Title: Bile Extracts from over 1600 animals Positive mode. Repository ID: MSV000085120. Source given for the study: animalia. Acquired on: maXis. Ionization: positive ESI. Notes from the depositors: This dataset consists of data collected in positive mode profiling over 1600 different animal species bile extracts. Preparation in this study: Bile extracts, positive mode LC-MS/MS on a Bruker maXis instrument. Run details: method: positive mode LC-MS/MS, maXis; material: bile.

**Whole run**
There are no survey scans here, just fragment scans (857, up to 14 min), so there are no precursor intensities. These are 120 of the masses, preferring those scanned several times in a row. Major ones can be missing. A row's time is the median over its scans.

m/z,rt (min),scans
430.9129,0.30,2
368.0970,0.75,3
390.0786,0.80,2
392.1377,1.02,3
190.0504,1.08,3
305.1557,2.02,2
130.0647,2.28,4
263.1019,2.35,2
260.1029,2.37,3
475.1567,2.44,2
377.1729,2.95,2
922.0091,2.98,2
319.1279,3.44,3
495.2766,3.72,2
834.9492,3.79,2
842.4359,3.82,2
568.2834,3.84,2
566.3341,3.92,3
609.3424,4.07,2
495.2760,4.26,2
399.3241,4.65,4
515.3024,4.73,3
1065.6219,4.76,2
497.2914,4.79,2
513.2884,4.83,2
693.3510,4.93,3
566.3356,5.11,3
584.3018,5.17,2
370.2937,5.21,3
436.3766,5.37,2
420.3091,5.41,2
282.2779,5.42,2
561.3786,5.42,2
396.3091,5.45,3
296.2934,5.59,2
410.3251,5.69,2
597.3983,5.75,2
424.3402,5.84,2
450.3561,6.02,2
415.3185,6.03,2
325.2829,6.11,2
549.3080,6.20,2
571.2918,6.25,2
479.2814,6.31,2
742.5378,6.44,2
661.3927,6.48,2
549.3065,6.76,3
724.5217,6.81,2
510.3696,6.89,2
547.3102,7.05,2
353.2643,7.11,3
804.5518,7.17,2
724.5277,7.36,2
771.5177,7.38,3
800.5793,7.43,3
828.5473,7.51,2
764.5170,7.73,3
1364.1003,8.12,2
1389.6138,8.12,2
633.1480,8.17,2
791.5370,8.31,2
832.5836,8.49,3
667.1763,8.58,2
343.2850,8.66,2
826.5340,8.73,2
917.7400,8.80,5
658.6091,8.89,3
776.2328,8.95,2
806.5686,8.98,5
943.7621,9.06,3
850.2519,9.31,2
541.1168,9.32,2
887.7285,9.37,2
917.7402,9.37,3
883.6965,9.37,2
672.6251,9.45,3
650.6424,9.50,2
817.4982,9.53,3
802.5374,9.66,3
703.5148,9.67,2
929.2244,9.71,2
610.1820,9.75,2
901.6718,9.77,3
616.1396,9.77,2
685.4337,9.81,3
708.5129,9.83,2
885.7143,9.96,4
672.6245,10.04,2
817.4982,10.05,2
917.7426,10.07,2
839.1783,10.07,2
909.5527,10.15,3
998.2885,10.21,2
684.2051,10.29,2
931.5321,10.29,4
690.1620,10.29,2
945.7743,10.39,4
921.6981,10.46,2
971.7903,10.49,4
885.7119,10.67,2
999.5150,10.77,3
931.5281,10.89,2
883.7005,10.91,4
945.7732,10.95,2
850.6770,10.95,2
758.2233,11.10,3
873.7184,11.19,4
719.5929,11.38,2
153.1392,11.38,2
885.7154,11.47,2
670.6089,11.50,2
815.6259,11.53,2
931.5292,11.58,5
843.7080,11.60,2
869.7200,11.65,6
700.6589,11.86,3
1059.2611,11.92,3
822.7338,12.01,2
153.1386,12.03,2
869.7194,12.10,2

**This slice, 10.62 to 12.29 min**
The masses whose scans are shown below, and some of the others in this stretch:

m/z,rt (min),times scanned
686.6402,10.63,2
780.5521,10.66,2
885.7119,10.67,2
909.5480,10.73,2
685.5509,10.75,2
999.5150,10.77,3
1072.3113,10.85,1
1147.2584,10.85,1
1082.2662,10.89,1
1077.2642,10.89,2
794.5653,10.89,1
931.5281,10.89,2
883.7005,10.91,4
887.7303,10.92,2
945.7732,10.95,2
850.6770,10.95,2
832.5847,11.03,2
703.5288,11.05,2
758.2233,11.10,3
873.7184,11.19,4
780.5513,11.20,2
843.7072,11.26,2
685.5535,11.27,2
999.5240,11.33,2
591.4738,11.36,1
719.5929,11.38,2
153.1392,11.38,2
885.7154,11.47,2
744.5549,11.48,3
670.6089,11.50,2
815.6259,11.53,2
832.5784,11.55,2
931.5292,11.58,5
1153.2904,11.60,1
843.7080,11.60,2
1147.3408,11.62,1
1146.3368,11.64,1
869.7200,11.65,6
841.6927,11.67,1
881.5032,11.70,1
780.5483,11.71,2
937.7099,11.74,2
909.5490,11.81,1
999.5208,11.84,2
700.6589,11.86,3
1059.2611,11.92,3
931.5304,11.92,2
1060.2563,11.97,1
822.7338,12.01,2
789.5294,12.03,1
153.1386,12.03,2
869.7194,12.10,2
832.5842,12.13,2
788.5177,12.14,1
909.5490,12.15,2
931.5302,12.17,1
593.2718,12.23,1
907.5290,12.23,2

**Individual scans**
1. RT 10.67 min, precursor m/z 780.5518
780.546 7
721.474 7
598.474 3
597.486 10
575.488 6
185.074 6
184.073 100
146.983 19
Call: Tentative composition C42H80NNaO8P+. Likely class: Glycerophospholipids.
Annotated peaks:
  780.546 C42H80NNaO8P+ precursor
  721.474 C39H71NaO8P+ (loss of C3H9N)

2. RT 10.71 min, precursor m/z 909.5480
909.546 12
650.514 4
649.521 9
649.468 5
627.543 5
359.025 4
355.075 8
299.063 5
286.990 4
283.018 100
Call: Tentatively the lipid PI 38:4 (C47H83O13P, [M+Na]+).
Annotated peaks:
  909.546 C47H83NaO13P+ precursor
  283.018 C6H13NaO9P+

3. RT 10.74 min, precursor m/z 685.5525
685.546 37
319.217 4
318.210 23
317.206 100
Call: Likely formula C45H74O3 ([M+Na]+, ion C45H74NaO3+). Likely class: Steroids and steroid derivatives.
Annotated peaks:
  685.546 C45H74NaO3+ precursor
  317.206 C18H30NaO3+

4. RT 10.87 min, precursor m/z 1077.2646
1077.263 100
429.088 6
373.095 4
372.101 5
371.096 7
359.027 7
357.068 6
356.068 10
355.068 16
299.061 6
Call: Likely siloxane background ion.

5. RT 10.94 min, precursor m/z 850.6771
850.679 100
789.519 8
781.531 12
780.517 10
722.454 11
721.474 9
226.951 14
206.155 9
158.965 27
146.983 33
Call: Tentative composition C48H93NNaO9+. Another ion of the same compound would help confirm this.

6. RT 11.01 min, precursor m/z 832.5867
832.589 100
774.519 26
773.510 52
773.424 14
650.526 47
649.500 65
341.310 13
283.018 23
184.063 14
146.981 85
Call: Tentative composition C46H84NNaO8P+. Likely class: Glycerophospholipids. This scan alone may not settle the call.
Annotated peaks:
  832.589 C46H84NNaO8P+ precursor
  773.510 C43H75NaO8P+ (loss of C3H9N)
  146.981 C2H5NaO4P+

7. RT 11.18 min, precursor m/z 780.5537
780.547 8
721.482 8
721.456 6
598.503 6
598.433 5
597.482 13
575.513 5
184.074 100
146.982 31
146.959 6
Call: Tentative composition C42H80NNaO8P+. Likely class: Glycerophospholipids.
Annotated peaks:
  780.547 C42H80NNaO8P+ precursor
  721.482 C39H71NaO8P+ (loss of C3H9N)

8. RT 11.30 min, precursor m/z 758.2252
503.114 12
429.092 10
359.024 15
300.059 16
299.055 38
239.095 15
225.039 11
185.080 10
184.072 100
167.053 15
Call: Likely siloxane background ion.

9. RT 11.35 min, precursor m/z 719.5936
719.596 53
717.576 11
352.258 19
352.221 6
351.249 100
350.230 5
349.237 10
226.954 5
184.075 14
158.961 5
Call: Tentative composition C46H80NaO4+. Likely class: Steroids and steroid derivatives.
Annotated peaks:
  719.596 C46H80NaO4+ precursor
  351.249 C19H36NaO4+

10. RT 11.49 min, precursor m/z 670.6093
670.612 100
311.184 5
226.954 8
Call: Likely inorganic or metal-containing ion. This scan alone may not settle the call.

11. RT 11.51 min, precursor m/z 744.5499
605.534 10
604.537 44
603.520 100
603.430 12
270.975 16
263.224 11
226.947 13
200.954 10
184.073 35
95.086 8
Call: Tentative composition C41H79NO8P+.

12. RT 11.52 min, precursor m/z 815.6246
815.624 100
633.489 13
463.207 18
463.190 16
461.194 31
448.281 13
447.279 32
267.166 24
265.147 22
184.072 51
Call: Tentative composition C45H88N2O8P+.

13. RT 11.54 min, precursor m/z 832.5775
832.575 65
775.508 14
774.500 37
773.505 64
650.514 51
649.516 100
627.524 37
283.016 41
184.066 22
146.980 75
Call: Tentative composition C46H84NNaO8P+. Likely class: Glycerophospholipids. This scan alone may not settle the call.
Annotated peaks:
  832.575 C46H84NNaO8P+ precursor
  774.500 C42H74NNaO8P+ (loss of C4H10)
  773.505 C43H75NaO8P+ (loss of C3H9N)
  146.980 C2H5NaO4P+

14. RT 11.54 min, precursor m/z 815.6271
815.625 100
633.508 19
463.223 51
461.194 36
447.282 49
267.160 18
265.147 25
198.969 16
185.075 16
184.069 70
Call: Tentative composition C45H88N2O8P+.

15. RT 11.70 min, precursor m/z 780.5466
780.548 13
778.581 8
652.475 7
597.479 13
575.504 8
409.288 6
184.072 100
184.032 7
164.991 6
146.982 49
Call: Tentative composition C42H80NNaO8P+. Likely class: Glycerophospholipids.
Annotated peaks:
  780.548 C42H80NNaO8P+ precursor
  164.991 C2H7NaO5P+
  146.982 C2H5NaO4P+

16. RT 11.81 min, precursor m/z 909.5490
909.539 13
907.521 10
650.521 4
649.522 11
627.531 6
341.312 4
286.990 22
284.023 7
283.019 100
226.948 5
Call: Likely formula C47H83O13P ([M+Na]+, ion C47H83NaO13P+). Likely class: Glycerophospholipids.

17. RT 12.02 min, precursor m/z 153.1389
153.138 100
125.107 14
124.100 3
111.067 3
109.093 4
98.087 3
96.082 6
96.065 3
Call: The ion is C9H17N2+. This scan alone may not settle the call.

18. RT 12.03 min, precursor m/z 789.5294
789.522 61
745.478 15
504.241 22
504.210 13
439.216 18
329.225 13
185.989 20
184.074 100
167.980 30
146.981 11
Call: Tentative composition C45H75NO8P+. What was isolated is the M+1 isotope of that ion.

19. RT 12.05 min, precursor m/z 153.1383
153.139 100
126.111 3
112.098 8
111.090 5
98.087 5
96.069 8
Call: Tentative composition C9H17N2+.

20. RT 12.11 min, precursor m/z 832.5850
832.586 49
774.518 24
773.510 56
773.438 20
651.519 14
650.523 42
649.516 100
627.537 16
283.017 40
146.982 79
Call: Tentative composition C46H84NNaO8P+. Likely class: Glycerophospholipids.
Annotated peaks:
  832.586 C46H84NNaO8P+ precursor
  773.510 C43H75NaO8P+ (loss of C3H9N)
  146.982 C2H5NaO4P+

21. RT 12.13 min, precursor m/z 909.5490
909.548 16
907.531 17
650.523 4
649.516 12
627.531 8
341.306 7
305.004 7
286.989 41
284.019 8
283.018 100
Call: Likely formula C47H83O13P ([M+Na]+, ion C47H83NaO13P+). Likely class: Glycerophospholipids.
Annotated peaks:
  909.548 C47H83NaO13P+ precursor
  341.306 C21H41O3+

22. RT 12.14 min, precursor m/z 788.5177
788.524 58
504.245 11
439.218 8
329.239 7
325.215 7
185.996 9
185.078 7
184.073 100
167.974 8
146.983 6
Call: Tentative composition C43H76NNaO8P+. Likely class: Glycerophospholipids. This scan alone may not settle the call.
Annotated peaks:
  788.524 C43H76NNaO8P+ precursor
  504.245 C25H40NNaO6P+
  439.218 C21H37NaO6P+
  185.996 C6H5NO4P+

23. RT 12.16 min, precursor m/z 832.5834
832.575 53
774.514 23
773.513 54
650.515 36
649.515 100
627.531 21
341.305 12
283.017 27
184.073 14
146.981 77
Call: Tentative composition C46H84NNaO8P+. Likely class: Glycerophospholipids. This scan alone may not settle the call.
Annotated peaks:
  832.575 C46H84NNaO8P+ precursor
  773.513 C43H75NaO8P+ (loss of C3H9N)
  341.305 C21H41O3+
  146.981 C2H5NaO4P+

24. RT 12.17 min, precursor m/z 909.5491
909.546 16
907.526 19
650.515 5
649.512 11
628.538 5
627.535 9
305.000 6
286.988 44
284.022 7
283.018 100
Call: Likely formula C47H83O13P ([M+Na]+, ion C47H83NaO13P+). Likely class: Glycerophospholipids.
Annotated peaks:
  909.546 C47H83NaO13P+ precursor
  283.018 C6H13NaO9P+

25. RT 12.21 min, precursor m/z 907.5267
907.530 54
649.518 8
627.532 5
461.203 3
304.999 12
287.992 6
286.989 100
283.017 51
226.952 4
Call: Likely formula C47H81O13P ([M+Na]+, ion C47H81NaO13P+).

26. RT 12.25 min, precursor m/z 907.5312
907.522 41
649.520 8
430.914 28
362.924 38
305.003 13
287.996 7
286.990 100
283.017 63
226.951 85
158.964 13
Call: Likely formula C47H81O13P ([M+Na]+, ion C47H81NaO13P+).

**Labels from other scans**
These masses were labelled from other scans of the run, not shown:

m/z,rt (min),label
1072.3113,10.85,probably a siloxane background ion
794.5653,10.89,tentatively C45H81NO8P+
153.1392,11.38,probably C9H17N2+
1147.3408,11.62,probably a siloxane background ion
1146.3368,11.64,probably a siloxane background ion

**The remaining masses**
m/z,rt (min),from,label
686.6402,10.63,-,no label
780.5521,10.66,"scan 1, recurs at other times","tentatively C42H80NNaO8P+ (perhaps background, or a peak's tail)"
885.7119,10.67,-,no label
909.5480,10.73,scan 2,"tentatively PI 38:4, C47H83O13P [M+Na]+"
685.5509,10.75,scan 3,probably C45H74O3 [M+Na]+
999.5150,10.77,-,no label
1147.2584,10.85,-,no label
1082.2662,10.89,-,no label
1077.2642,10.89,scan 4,probably a siloxane background ion
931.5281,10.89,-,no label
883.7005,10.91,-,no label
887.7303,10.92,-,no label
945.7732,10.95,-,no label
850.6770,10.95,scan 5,tentatively C48H93NNaO9+
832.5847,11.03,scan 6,tentatively C46H84NNaO8P+
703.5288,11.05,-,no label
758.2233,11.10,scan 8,probably a siloxane background ion
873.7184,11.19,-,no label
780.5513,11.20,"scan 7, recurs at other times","tentatively C42H80NNaO8P+ (perhaps background, or a peak's tail)"
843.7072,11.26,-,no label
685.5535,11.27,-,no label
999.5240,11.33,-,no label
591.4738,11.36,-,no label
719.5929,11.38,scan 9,tentatively C46H80NaO4+
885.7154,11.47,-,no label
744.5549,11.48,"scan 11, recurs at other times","tentatively C41H79NO8P+ (perhaps background, or a peak's tail)"
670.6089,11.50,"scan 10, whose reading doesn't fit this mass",no label
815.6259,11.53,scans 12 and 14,tentatively C45H88N2O8P+
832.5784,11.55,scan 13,tentatively C46H84NNaO8P+
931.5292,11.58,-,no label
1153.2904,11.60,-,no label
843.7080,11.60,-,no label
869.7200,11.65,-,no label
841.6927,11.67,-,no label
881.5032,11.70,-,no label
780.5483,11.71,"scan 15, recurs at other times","tentatively C42H80NNaO8P+ (perhaps background, or a peak's tail)"
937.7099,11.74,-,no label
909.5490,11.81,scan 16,probably C47H83O13P [M+Na]+
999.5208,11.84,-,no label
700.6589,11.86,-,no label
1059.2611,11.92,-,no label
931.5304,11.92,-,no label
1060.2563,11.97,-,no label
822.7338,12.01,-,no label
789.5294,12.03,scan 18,perhaps an isotope peak of C45H75NO8P+
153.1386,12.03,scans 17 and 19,probably C9H17N2+
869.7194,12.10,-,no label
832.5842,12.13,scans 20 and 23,tentatively C46H84NNaO8P+
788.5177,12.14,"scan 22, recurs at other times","tentatively C43H76NNaO8P+ (perhaps background, or a peak's tail)"
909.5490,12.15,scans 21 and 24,probably C47H83O13P [M+Na]+
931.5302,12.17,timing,probably [M+2Na-H]+ of the molecule that gives 909.5490 (C47H83O13P)
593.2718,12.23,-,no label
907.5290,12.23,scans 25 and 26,probably C47H81O13P [M+Na]+

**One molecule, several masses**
- At 12.15 min, 2 masses probably come from one molecule, C47H83O13P: 909.5490 [M+Na]+ and 931.5302 [M+2Na-H]+.